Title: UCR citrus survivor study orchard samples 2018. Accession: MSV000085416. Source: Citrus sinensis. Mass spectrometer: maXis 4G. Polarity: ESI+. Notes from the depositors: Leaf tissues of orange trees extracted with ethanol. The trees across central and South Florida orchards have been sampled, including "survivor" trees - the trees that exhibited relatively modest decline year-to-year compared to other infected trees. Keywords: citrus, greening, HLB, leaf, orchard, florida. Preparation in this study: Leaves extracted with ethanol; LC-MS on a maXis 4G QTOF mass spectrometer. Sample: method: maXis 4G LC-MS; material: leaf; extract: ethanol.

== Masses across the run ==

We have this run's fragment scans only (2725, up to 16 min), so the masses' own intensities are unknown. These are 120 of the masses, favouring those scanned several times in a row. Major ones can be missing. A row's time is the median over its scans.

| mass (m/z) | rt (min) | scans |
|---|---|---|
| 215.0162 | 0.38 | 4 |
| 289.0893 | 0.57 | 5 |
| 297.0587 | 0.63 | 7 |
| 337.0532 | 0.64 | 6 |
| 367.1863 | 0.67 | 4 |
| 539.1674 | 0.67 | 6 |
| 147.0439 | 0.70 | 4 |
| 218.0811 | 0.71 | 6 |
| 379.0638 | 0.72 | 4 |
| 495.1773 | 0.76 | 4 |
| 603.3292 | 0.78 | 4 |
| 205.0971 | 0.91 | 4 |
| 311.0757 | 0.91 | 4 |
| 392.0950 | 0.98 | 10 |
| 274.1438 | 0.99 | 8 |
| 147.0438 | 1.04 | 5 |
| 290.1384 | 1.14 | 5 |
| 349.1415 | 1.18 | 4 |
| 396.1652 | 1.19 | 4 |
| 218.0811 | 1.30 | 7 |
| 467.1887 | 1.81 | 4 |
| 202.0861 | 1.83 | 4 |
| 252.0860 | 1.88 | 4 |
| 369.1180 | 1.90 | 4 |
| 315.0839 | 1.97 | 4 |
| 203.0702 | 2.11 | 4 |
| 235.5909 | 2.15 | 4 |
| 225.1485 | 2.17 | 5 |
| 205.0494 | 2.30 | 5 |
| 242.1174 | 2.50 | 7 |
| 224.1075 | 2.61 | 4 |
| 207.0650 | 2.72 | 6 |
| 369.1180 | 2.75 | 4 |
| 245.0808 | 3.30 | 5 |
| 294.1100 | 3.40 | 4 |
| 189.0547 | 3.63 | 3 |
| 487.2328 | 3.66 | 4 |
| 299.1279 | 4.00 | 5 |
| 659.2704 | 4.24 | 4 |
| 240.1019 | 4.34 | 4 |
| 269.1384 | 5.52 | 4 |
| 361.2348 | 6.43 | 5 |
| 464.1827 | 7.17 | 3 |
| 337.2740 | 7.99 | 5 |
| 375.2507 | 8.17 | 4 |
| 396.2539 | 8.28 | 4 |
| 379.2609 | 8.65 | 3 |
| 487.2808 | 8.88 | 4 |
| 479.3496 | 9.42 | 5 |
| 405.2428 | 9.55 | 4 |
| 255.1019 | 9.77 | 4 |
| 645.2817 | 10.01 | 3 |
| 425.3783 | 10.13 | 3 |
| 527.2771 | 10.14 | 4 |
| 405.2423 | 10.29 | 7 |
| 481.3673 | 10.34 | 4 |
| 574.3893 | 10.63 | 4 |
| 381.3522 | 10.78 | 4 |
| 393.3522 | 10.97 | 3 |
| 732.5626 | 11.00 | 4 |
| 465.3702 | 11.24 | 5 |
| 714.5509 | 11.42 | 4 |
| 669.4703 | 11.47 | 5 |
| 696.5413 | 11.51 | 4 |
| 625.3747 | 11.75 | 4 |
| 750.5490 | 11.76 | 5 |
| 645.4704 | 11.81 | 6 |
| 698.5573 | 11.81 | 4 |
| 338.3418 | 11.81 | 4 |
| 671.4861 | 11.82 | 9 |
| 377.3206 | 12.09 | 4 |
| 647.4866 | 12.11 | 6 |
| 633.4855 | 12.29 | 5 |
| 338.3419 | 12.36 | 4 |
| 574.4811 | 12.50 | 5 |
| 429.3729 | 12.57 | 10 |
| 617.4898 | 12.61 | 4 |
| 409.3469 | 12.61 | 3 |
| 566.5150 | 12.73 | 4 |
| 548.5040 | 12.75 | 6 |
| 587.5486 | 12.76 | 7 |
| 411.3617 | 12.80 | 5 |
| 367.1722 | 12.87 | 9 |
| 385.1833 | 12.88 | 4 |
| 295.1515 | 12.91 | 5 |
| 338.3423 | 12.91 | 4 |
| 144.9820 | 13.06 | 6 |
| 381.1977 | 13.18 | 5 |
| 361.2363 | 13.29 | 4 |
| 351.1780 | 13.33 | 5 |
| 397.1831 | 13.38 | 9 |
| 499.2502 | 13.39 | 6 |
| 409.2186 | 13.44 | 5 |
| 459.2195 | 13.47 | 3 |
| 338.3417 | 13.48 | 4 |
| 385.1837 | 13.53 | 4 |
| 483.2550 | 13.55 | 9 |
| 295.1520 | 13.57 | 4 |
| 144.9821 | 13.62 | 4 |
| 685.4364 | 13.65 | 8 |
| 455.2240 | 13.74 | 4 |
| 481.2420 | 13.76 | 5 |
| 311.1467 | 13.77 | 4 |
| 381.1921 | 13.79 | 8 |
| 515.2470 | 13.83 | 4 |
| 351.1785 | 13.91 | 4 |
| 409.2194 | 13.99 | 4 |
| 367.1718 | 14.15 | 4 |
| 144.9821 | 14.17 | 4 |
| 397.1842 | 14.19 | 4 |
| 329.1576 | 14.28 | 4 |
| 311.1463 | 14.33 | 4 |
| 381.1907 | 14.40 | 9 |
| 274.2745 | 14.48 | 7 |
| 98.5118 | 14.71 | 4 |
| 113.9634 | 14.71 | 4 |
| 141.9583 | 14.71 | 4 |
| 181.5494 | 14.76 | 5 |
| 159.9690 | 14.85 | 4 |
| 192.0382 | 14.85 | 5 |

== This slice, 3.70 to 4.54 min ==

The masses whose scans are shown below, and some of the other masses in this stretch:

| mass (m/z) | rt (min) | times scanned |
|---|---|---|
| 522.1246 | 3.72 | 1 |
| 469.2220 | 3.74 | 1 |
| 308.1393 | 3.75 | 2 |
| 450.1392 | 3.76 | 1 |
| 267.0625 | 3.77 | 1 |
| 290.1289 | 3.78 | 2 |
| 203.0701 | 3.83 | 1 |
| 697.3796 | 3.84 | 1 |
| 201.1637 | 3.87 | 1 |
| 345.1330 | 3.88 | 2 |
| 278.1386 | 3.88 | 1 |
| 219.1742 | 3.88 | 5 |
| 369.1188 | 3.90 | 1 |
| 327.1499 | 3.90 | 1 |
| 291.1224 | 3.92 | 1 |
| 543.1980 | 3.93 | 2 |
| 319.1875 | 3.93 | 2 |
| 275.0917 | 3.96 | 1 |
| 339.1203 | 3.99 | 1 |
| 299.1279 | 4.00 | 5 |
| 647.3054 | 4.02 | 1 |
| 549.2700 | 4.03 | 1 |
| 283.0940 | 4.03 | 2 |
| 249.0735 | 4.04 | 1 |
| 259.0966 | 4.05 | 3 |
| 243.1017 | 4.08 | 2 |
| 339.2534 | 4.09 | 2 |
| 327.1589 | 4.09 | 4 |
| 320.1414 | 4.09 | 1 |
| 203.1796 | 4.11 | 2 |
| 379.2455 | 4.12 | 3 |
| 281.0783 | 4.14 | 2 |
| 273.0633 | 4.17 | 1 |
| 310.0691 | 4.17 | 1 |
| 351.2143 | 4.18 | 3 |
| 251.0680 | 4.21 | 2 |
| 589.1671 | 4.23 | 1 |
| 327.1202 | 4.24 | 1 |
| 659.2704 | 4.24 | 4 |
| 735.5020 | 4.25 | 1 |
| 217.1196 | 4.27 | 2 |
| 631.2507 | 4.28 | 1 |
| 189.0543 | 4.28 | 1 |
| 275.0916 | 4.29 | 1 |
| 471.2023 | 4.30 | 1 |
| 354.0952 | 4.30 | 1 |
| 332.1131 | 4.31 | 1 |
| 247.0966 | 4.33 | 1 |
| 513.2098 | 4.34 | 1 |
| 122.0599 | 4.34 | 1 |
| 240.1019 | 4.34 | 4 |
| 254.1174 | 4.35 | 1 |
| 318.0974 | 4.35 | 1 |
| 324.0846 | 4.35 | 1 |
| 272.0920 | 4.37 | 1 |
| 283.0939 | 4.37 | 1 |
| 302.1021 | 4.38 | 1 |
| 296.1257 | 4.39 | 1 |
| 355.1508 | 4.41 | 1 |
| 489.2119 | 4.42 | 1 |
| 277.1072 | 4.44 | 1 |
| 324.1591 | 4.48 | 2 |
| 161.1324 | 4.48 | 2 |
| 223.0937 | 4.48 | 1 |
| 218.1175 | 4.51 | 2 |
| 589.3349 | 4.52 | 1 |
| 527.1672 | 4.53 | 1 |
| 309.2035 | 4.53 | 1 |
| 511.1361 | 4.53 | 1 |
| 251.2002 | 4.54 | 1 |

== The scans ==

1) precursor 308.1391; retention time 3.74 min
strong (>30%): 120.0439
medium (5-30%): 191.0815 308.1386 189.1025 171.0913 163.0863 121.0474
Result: Ion C18H18N3O2+, likely [M+H]+ of C18H17N3O2; structure open. Estimated probability 0.89.
Peak formulas, by exact mass:
- 120.0439 C7H6NO+ (C11H12N2O lost)
- 163.0863 C9H11N2O+ (C9H7NO lost)
- 171.0913 C11H11N2+ (C7H7NO2 lost)
- 189.1025 C11H13N2O+ (C7H5NO lost)
- 191.0815 C10H11N2O2+ (C8H7N lost)
- 308.1386 C18H18N3O2+ (precursor)

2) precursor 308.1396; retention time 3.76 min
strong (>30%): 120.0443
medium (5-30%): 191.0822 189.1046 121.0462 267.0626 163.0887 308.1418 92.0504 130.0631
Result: Ion C18H18N3O2+, likely [M+H]+ of C18H17N3O2; structure open. This scan alone may not settle the call. Estimated probability 0.78.
Peak formulas, by exact mass:
- 120.0443 C7H6NO+ (C11H12N2O lost)
- 191.0822 C10H11N2O2+ (C8H7N lost)
- 308.1418 C18H18N3O2+ (precursor)

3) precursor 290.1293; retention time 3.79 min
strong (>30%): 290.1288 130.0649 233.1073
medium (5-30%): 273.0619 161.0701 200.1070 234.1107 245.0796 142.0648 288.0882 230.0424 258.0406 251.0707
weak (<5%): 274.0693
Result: Ion C18H16N3O+, likely [M+H]+ of C18H15N3O; structure open. This scan alone may not settle the call. Estimated probability 0.76.
Peak formulas, by exact mass:
- 130.0649 C9H8N+ (C9H8N2O lost)
- 142.0648 C10H8N+ (C8H8N2O lost)
- 161.0701 C9H9N2O+ (C9H7N lost)
- 233.1073 C16H13N2+ (C2H3NO lost)
- 290.1288 C18H16N3O+ (precursor)
Possible structures for C18H15N3O [M+H]+ (probability):
- 2-(1H-indol-3-ylmethyl)-3-methyl-2,7-naphthyridin-1-one, Cc1cc2ccncc2c(=O)n1Cc1c[nH]c2ccccc12 0.10
- 2-[2-(1H-indol-3-yl)ethyl]-3H-quinazolin-4-one, O=c1[nH]c(CCc2c[nH]c3ccccc23)nc2ccccc12 0.04
- other 0.86

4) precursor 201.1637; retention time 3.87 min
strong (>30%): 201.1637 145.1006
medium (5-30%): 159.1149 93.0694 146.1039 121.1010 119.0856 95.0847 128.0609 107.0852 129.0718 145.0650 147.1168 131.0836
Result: Composition C15H21+; not identified further. Estimated probability 1.00.
Peak formulas, by exact mass:
- 93.0694 C7H9+ (C8H12 lost)
- 95.0847 C7H11+ (C8H10 lost)
- 107.0852 C8H11+ (C7H10 lost)
- 119.0856 C9H11+ (C6H10 lost)
- 121.1010 C9H13+ (C6H8 lost)
- 145.1006 C11H13+ (C4H8 lost)
- 147.1168 C11H15+ (C4H6 lost)
- 201.1637 C15H21+ (precursor)

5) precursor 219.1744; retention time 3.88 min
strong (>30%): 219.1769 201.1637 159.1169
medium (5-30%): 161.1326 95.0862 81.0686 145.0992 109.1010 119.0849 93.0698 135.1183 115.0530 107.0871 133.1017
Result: Neutral losses: H2O to 201.1637. Formula candidates: C15H23O+, score 0.94. Assuming C15H23O+: fragment formulas: 201.1637 C15H21+, 161.1326 C12H17+, 159.1169 C12H15+, 133.1017 C10H13+, 119.0849 C9H11+, 109.1010 C8H13+, 95.0862 C7H11+, 93.0698 C7H9+.

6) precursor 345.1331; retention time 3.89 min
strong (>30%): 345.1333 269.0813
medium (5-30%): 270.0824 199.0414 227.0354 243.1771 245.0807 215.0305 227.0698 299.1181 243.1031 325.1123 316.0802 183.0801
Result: Ion C19H21O6+, likely [M+H]+ of C19H20O6; structure open. Estimated probability 0.81.
Peak formulas, by exact mass:
- 183.0801 C13H11O+ (C6H10O5 lost)
- 227.0698 C14H11O3+ (C5H10O3 lost)
- 245.0807 C14H13O4+ (C5H8O2 lost)
- 269.0813 C16H13O4+ (C3H8O2 lost)
- 345.1333 C19H21O6+ (precursor)

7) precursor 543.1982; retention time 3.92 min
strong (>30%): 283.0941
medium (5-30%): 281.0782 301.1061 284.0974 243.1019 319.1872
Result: Composition C30H32NaO8+; not identified further. Estimated probability 0.94.
Peak formulas, by exact mass:
- 243.1019 C15H15O3+
- 281.0782 C15H14NaO4+
- 283.0941 C15H16NaO4+
- 301.1061 C17H17O5+

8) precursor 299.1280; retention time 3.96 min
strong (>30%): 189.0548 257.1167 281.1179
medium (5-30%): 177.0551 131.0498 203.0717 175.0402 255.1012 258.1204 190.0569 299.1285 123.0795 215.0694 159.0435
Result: Composition C18H19O4+; not identified further. Estimated probability 0.99. Class: Coumarins and derivatives.
Peak formulas, by exact mass:
- 123.0795 C8H11O+ (C10H8O3 lost)
- 131.0498 C9H7O+ (C9H12O3 lost)
- 159.0435 C10H7O2+ (C8H12O2 lost)
- 177.0551 C10H9O3+ (C8H10O lost)
- 189.0548 C11H9O3+ (C7H10O lost)
- 215.0694 C13H11O3+ (C5H8O lost)
- 255.1012 C16H15O3+ (C2H4O lost)
- 257.1167 C16H17O3+ (C2H2O lost)
- 281.1179 C18H17O3+ (H2O lost)
- 299.1285 C18H19O4+ (precursor)

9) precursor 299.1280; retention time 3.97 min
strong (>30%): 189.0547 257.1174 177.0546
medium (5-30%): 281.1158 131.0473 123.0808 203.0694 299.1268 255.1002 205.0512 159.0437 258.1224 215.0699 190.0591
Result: Composition C18H19O4+; not identified further. Estimated probability 0.99.
Peak formulas, by exact mass:
- 123.0808 C8H11O+ (C10H8O3 lost)
- 159.0437 C10H7O2+ (C8H12O2 lost)
- 177.0546 C10H9O3+ (C8H10O lost)
- 189.0547 C11H9O3+ (C7H10O lost)
- 203.0694 C12H11O3+ (C6H8O lost)
- 215.0699 C13H11O3+ (C5H8O lost)
- 255.1002 C16H15O3+ (C2H4O lost)
- 257.1174 C16H17O3+ (C2H2O lost)
- 281.1158 C18H17O3+ (H2O lost)
- 299.1268 C18H19O4+ (precursor)

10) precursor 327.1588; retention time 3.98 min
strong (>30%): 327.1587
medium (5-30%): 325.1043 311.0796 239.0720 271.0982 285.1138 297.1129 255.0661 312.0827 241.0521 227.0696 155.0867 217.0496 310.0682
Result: Composition C20H23O4+; not identified further. This scan alone may not settle the call.

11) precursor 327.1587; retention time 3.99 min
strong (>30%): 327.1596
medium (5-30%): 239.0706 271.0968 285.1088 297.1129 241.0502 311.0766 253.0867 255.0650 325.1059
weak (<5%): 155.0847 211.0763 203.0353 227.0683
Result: Ion C20H23O4+, likely [M+H]+ of C20H22O4; structure open. Estimated probability 0.96.
Peak formulas, by exact mass:
- 155.0847 C12H11+ (C8H12O4 lost)
- 239.0706 C15H11O3+ (C5H12O lost)
- 241.0502 C14H9O4+ (C6H14 lost)
- 253.0867 C16H13O3+ (C4H10O lost)
- 255.0650 C15H11O4+ (C5H12 lost)
- 271.0968 C16H15O4+ (C4H8 lost)
- 297.1129 C18H17O4+ (C2H6 lost)
- 327.1596 C20H23O4+ (precursor)
Possible structures for C20H22O4 [M+H]+ (probability):
- Dentatin, C=CC(C)(C)c1c2c(c(OC)c3ccc(=O)oc13)C=CC(C)(C)O2 0.29
- C=CC(C)(C)c1c(OC)c2c(c3ccc(=O)oc13)OC(C)(C)C=C2 0.17
- other 0.54

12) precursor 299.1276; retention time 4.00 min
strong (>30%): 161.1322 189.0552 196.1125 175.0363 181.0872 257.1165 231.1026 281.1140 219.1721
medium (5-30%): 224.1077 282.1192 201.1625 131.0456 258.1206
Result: Ion formula probably C18H19O4+.

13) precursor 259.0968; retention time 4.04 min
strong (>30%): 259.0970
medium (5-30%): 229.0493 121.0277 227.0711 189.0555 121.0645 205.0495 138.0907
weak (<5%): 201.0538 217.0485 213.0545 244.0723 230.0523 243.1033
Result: Composition C15H15O4+; not identified further. Estimated probability 1.00.
Peak formulas, by exact mass:
- 121.0277 C7H5O2+ (C8H10O2 lost)
- 121.0645 C8H9O+ (C7H6O3 lost)
- 201.0538 C12H9O3+ (C3H6O lost)
- 205.0495 C11H9O4+ (C4H6 lost)
- 213.0545 C13H9O3+ (C2H6O lost)
- 217.0485 C12H9O4+ (C3H6 lost)
- 227.0711 C14H11O3+ (CH4O lost)
- 229.0493 C13H9O4+ (C2H6 lost)
- 244.0723 C14H12O4+•
- 259.0970 C15H15O4+ (precursor)

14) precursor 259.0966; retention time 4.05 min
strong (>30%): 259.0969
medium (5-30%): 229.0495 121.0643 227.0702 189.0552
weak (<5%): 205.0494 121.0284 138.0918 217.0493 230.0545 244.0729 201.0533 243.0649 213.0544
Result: Composition C15H15O4+; not identified further. Estimated probability 1.00.
Peak formulas, by exact mass:
- 121.0284 C7H5O2+ (C8H10O2 lost)
- 121.0643 C8H9O+ (C7H6O3 lost)
- 189.0552 C11H9O3+ (C4H6O lost)
- 201.0533 C12H9O3+ (C3H6O lost)
- 205.0494 C11H9O4+ (C4H6 lost)
- 213.0544 C13H9O3+ (C2H6O lost)
- 217.0493 C12H9O4+ (C3H6 lost)
- 227.0702 C14H11O3+ (CH4O lost)
- 229.0495 C13H9O4+ (C2H6 lost)
- 243.0649 C14H11O4+ (CH4 lost)
- 244.0729 C14H12O4+•
- 259.0969 C15H15O4+ (precursor)

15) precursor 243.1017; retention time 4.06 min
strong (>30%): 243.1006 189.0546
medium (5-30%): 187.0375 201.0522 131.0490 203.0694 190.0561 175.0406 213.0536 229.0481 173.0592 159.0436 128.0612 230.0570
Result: Composition C15H15O3+; not identified further. Estimated probability 1.00. Class: Coumarins and derivatives.
Peak formulas, by exact mass:
- 128.0612 C10H8+•
- 131.0490 C9H7O+ (C6H8O2 lost)
- 159.0436 C10H7O2+ (C5H8O lost)
- 173.0592 C11H9O2+ (C4H6O lost)
- 189.0546 C11H9O3+ (C4H6 lost)
- 203.0694 C12H11O3+ (C3H4 lost)
- 213.0536 C13H9O3+ (C2H6 lost)
- 243.1006 C15H15O3+ (precursor)

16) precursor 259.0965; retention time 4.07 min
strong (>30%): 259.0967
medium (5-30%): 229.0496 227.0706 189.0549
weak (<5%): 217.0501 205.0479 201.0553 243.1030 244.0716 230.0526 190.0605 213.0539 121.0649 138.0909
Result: Ion C15H15O4+, likely [M+H]+ of C15H14O4; structure open. Estimated probability 0.89. Class: Coumarins and derivatives.
Peak formulas, by exact mass:
- 121.0649 C8H9O+ (C7H6O3 lost)
- 189.0549 C11H9O3+ (C4H6O lost)
- 201.0553 C12H9O3+ (C3H6O lost)
- 213.0539 C13H9O3+ (C2H6O lost)
- 217.0501 C12H9O4+ (C3H6 lost)
- 227.0706 C14H11O3+ (CH4O lost)
- 229.0496 C13H9O4+ (C2H6 lost)
- 244.0716 C14H12O4+•
- 259.0967 C15H15O4+ (precursor)
Possible structures for C15H14O4 [M+H]+ (probability):
- Xanthoxyletin, COc1c2c(cc3oc(=O)ccc13)OC(C)(C)C=C2 0.24
- 5-Methoxyseselin, COc1cc2c(c3oc(=O)ccc13)C=CC(C)(C)O2 0.07
- other 0.69

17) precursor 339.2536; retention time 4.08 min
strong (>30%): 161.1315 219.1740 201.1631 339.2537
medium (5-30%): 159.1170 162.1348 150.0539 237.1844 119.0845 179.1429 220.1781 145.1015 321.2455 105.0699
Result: Ion C20H35O4+, likely [M+H]+ of C20H34O4; structure open. Estimated probability 0.91.
Peak formulas, by exact mass:
- 105.0699 C8H9+
- 119.0845 C9H11+
- 145.1015 C11H13+
- 159.1170 C12H15+
- 161.1315 C12H17+ (C8H18O4 lost)
- 179.1429 C12H19O+ (C8H16O3 lost)
- 219.1740 C15H23O+ (C5H12O3 lost)
- 237.1844 C15H25O2+ (C5H10O2 lost)
- 339.2537 C20H35O4+ (precursor)

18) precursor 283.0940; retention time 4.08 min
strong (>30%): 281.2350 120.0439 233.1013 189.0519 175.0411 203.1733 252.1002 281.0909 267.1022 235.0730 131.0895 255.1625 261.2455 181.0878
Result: Not annotated.

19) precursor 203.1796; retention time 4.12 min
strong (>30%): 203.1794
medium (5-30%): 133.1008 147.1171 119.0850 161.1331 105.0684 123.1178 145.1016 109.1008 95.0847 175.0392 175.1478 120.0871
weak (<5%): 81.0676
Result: Composition C15H23+; not identified further. Estimated probability 1.00.
Peak formulas, by exact mass:
- 95.0847 C7H11+ (C8H12 lost)
- 109.1008 C8H13+ (C7H10 lost)
- 119.0850 C9H11+ (C6H12 lost)
- 133.1008 C10H13+ (C5H10 lost)
- 145.1016 C11H13+ (C4H10 lost)
- 147.1171 C11H15+ (C4H8 lost)
- 161.1331 C12H17+ (C3H6 lost)
- 175.1478 C13H19+ (C2H4 lost)
- 203.1794 C15H23+ (precursor)

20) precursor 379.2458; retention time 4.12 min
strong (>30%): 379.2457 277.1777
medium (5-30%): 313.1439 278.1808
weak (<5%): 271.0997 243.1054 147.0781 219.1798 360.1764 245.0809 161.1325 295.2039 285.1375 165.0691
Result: Ion formula probably C20H36NaO5+. Estimated probability 0.58.
Peak formulas, by exact mass:
- 147.0781 C8H12NaO+
- 161.1325 C12H17+
- 277.1777 C15H26NaO3+ (C5H10O2 lost)

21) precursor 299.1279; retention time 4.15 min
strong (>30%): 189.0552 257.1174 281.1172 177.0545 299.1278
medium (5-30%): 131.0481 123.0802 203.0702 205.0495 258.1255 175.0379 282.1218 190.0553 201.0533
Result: Composition C18H19O4+; not identified further. Estimated probability 0.99.
Peak formulas, by exact mass:
- 123.0802 C8H11O+ (C10H8O3 lost)
- 131.0481 C9H7O+ (C9H12O3 lost)
- 175.0379 C10H7O3+ (C8H12O lost)
- 177.0545 C10H9O3+ (C8H10O lost)
- 189.0552 C11H9O3+ (C7H10O lost)
- 201.0533 C12H9O3+ (C6H10O lost)
- 203.0702 C12H11O3+ (C6H8O lost)
- 205.0495 C11H9O4+ (C7H10 lost)
- 257.1174 C16H17O3+ (C2H2O lost)
- 258.1255 C16H18O3+•
- 281.1172 C18H17O3+ (H2O lost)
- 299.1278 C18H19O4+ (precursor)

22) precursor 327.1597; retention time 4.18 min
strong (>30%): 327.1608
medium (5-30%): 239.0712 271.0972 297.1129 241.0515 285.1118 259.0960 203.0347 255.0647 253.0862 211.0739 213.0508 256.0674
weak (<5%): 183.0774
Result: Neutral losses: C3H6 to 285.1118, C4H8 to 271.0972, C5H8 to 259.0960. Formula candidates: C20H23O4+, score 0.60. Assuming C20H23O4+: assigned product ions: 297.1129 C18H17O4+, 285.1118 C17H17O4+, 271.0972 C16H15O4+, 259.0960 C15H15O4+, 255.0647 C15H11O4+, 253.0862 C16H13O3+, 239.0712 C15H11O3+, 211.0739 C14H11O2+, 203.0347 C11H7O4+.

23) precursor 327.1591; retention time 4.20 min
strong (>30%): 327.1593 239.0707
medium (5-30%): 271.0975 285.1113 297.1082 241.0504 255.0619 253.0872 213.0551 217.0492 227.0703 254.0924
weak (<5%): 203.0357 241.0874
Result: Ion C20H23O4+, likely [M+H]+ of C20H22O4; structure open. Estimated probability 0.96.
Peak formulas, by exact mass:
- 213.0551 C13H9O3+ (C7H14O lost)
- 217.0492 C12H9O4+ (C8H14 lost)
- 227.0703 C14H11O3+ (C6H12O lost)
- 239.0707 C15H11O3+ (C5H12O lost)
- 241.0504 C14H9O4+ (C6H14 lost)
- 254.0924 C16H14O3+•
- 271.0975 C16H15O4+ (C4H8 lost)
- 285.1113 C17H17O4+ (C3H6 lost)
- 327.1593 C20H23O4+ (precursor)
Possible structures for C20H22O4 [M+H]+ (probability):
- Dentatin, C=CC(C)(C)c1c2c(c(OC)c3ccc(=O)oc13)C=CC(C)(C)O2 0.29
- C=CC(C)(C)c1c(OC)c2c(c3ccc(=O)oc13)OC(C)(C)C=C2 0.17
- other 0.54

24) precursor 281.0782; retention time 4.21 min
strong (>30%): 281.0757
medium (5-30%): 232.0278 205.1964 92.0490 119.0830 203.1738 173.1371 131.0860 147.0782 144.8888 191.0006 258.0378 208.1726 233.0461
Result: Fragments with one fitting formula: 131.0860 C10H11+, 92.0490 C6H6N+.

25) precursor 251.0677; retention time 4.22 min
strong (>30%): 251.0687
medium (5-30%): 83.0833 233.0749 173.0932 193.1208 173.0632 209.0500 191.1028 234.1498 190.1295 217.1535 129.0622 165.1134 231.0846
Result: Composition C14H12NaO3+; not identified further. This ion alone may not settle the call. Some main peaks are unassigned, so the spectrum may be mixed.

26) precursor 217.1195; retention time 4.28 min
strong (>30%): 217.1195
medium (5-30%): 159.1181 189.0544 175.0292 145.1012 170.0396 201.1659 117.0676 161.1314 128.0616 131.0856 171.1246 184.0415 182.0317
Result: Ion formula probably C12H18NaO2+. This ion alone may not settle the call.

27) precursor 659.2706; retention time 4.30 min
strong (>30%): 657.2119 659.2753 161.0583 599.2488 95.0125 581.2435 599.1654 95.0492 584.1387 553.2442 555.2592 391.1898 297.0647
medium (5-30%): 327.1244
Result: Neutral losses: C2H4O2 to 599.2488. Fragments with one fitting formula: 95.0492 C6H7O+, 95.0125 C5H3O2+.

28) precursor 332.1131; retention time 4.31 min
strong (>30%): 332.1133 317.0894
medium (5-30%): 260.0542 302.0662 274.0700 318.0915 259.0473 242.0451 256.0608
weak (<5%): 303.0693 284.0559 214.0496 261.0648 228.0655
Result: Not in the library, but it fragments like buxifoliadine-H (COc1c(O)ccc2c(=O)c3c(O)cc(O)c(OC)c3n(C)c12) offset by +14.0157 = +CH2. That gives C17H17NO6 ([M+H]+). Most simply one more CH2 (methylated form or homolog), position undetermined. The link is tentative.
Peak formulas, by exact mass:
- 214.0496 C12H8NO3+ (C5H10O3 lost)
- 228.0655 C13H10NO3+ (C4H8O3 lost)
- 242.0451 C13H8NO4+ (C4H10O2 lost)
- 256.0608 C14H10NO4+ (C3H8O2 lost)
- 259.0473 C13H9NO5+•
- 260.0542 C13H10NO5+ (C4H8O lost)
- 274.0700 C14H12NO5+ (C3H6O lost)
- 284.0559 C15H10NO5+
- 302.0662 C15H12NO6+ (C2H6 lost)
- 317.0894 C16H15NO6+•
- 332.1133 C17H18NO6+ (precursor)

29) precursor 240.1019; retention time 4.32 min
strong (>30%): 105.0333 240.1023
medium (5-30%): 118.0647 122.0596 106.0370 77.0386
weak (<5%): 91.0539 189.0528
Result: Ion C15H14NO2+, likely [M+H]+ of C15H13NO2; structure open. Estimated probability 0.90.
Peak formulas, by exact mass:
- 77.0386 C6H5+ (C9H9NO2 lost)
- 91.0539 C7H7+ (C8H7NO2 lost)
- 105.0333 C7H5O+ (C8H9NO lost)
- 118.0647 C8H8N+ (C7H6O2 lost)
- 122.0596 C7H8NO+ (C8H6O lost)
- 240.1023 C15H14NO2+ (precursor)

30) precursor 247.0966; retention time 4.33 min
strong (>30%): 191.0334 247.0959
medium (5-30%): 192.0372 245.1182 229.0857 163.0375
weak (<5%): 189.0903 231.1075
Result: Ion C14H15O4+, likely [M+H]+ of C14H14O4; structure open. Estimated probability 0.96.
Peak formulas, by exact mass:
- 189.0903 C12H13O2+ (C2H2O2 lost)
- 191.0334 C10H7O4+ (C4H8 lost)
- 229.0857 C14H13O3+ (H2O lost)
- 247.0959 C14H15O4+ (precursor)

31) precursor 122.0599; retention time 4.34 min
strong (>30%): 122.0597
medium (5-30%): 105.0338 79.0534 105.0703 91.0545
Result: Composition C7H8NO+; not identified further. Estimated probability 1.00. Class: Benzene and substituted derivatives.
Peak formulas, by exact mass:
- 79.0534 C6H7+ (HNCO lost)
- 105.0338 C7H5O+ (NH3 lost)
- 122.0597 C7H8NO+ (precursor)

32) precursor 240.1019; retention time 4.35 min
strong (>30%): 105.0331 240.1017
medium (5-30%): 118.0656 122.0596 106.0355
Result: Composition C15H14NO2+; not identified further. Estimated probability 1.00.
Peak formulas, by exact mass:
- 105.0331 C7H5O+ (C8H9NO lost)
- 118.0656 C8H8N+ (C7H6O2 lost)
- 122.0596 C7H8NO+ (C8H6O lost)
- 240.1017 C15H14NO2+ (precursor)

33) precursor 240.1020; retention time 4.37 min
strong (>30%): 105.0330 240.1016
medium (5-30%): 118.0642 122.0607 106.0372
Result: Ion C15H14NO2+, likely [M+H]+ of C15H13NO2; structure open. Estimated probability 0.89.
Peak formulas, by exact mass:
- 105.0330 C7H5O+ (C8H9NO lost)
- 118.0642 C8H8N+ (C7H6O2 lost)
- 122.0607 C7H8NO+ (C8H6O lost)
- 240.1016 C15H14NO2+ (precursor)

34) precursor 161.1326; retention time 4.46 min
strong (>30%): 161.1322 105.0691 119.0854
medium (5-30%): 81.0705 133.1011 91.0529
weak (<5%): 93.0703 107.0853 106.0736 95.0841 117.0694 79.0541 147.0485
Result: Composition C12H17+; not identified further. Estimated probability 0.99.
Peak formulas, by exact mass:
- 79.0541 C6H7+ (C6H10 lost)
- 81.0705 C6H9+ (C6H8 lost)
- 93.0703 C7H9+ (C5H8 lost)
- 105.0691 C8H9+ (C4H8 lost)
- 107.0853 C8H11+ (C4H6 lost)
- 117.0694 C9H9+ (C3H8 lost)
- 119.0854 C9H11+ (C3H6 lost)
- 133.1011 C10H13+ (C2H4 lost)
- 161.1322 C12H17+ (precursor)

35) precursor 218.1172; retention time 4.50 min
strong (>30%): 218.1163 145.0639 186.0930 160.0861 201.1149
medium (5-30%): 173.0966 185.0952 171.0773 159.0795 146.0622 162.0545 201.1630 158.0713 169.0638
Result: Ion C13H16NO2+, likely [M+H]+ of C13H15NO2; structure open. Estimated probability 0.91.
Peak formulas, by exact mass:
- 145.0639 C10H9O+ (C3H7NO lost)
- 159.0795 C11H11O+ (C2H5NO lost)
- 162.0545 C9H8NO2+ (C4H8 lost)
- 169.0638 C12H9O+
- 173.0966 C12H13O+ (CH3NO lost)
- 201.1149 C13H15NO+•
- 218.1163 C13H16NO2+ (precursor)

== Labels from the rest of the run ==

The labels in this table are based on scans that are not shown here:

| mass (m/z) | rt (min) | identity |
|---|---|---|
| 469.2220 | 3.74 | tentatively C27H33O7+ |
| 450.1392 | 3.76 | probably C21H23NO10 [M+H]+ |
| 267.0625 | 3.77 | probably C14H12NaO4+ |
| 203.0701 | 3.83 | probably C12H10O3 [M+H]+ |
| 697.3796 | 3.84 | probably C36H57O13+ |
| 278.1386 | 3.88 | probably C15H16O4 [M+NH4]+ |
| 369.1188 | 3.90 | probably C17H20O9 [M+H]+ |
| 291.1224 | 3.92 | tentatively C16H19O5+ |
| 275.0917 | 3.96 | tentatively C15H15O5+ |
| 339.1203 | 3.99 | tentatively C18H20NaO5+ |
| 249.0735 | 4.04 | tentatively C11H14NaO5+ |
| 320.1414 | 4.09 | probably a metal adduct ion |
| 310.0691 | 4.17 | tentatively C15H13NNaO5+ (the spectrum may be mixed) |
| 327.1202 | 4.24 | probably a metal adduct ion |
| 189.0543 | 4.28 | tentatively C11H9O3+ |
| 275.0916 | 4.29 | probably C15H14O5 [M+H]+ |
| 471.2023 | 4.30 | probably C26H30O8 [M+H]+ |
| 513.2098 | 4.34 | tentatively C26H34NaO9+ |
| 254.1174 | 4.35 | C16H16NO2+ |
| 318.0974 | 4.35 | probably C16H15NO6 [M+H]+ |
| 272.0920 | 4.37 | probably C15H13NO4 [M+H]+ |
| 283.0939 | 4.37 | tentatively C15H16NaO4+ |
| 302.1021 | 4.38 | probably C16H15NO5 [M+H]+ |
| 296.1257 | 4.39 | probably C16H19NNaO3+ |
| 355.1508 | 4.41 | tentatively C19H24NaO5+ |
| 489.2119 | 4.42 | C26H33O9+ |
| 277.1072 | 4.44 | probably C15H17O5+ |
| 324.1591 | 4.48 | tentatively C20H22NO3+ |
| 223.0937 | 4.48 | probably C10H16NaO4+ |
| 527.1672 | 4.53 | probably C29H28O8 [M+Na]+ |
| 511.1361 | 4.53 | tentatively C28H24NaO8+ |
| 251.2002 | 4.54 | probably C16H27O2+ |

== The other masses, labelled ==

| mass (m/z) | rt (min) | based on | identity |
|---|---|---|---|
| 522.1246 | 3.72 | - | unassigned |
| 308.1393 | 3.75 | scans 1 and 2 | probably C18H17N3O2 [M+H]+ |
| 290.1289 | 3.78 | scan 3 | probably C18H15N3O [M+H]+ |
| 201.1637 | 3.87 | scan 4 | C15H21+ |
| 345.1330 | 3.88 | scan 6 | probably C19H20O6 [M+H]+ |
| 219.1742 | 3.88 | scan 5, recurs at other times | unassigned (perhaps background, or a peak's tail) |
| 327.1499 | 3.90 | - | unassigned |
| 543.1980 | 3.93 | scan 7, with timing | probably [2M+Na]+ of the molecule that gives 278.1386 (C15H16O4) |
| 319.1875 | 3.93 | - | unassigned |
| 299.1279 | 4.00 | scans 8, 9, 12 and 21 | C18H19O4+ |
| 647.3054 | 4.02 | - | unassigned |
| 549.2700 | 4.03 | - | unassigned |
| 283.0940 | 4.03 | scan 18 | unassigned |
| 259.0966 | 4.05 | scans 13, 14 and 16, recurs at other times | probably C15H14O4 [M+H]+ (perhaps background, or a peak's tail) |
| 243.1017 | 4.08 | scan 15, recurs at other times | C15H15O3+ (perhaps background, or a peak's tail) |
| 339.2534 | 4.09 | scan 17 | probably C20H34O4 [M+H]+ |
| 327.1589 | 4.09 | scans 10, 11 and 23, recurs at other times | probably C20H22O4 [M+H]+ (perhaps background, or a peak's tail) |
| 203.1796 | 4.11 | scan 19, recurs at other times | C15H23+ (perhaps background, or a peak's tail) |
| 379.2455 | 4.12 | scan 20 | tentatively C20H36NaO5+ |
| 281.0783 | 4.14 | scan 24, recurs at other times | unassigned (perhaps background, or a peak's tail) |
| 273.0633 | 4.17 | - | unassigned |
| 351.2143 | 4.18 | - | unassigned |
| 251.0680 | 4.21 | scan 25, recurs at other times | probably C14H12NaO3+ (the spectrum may be mixed) (perhaps background, or a peak's tail) |
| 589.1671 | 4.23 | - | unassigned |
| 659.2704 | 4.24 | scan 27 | unassigned |
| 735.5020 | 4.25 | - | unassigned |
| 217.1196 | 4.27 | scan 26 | tentatively C12H18NaO2+ |
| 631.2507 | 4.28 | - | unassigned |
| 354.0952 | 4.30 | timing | probably [M+Na]+ of the molecule that gives 332.1131 (C17H17NO6) |
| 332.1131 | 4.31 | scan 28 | probably C17H17NO6 [M+H]+ |
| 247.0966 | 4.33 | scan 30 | probably C14H14O4 [M+H]+ |
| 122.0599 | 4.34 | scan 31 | C7H8NO+ |
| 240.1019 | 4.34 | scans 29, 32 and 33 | probably C15H13NO2 [M+H]+ |
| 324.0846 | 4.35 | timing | probably [M+Na]+ of the molecule that gives 302.1021 (C16H15NO5) |
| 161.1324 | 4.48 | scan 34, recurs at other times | C12H17+ (perhaps background, or a peak's tail) |
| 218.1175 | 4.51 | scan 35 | probably C13H15NO2 [M+H]+ |
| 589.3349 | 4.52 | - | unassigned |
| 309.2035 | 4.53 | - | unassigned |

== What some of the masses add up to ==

- At 3.88 min, 2 masses probably come from one molecule, C15H16O4: 278.1386 [M+NH4]+ and 543.1980 [2M+Na]+.
- At 4.31 min, 2 masses probably come from one molecule, C17H17NO6: 332.1131 [M+H]+ and 354.0952 [M+Na]+.
- At 4.38 min, 2 masses probably come from one molecule, C16H15NO5: 302.1021 [M+H]+ and 324.0846 [M+Na]+.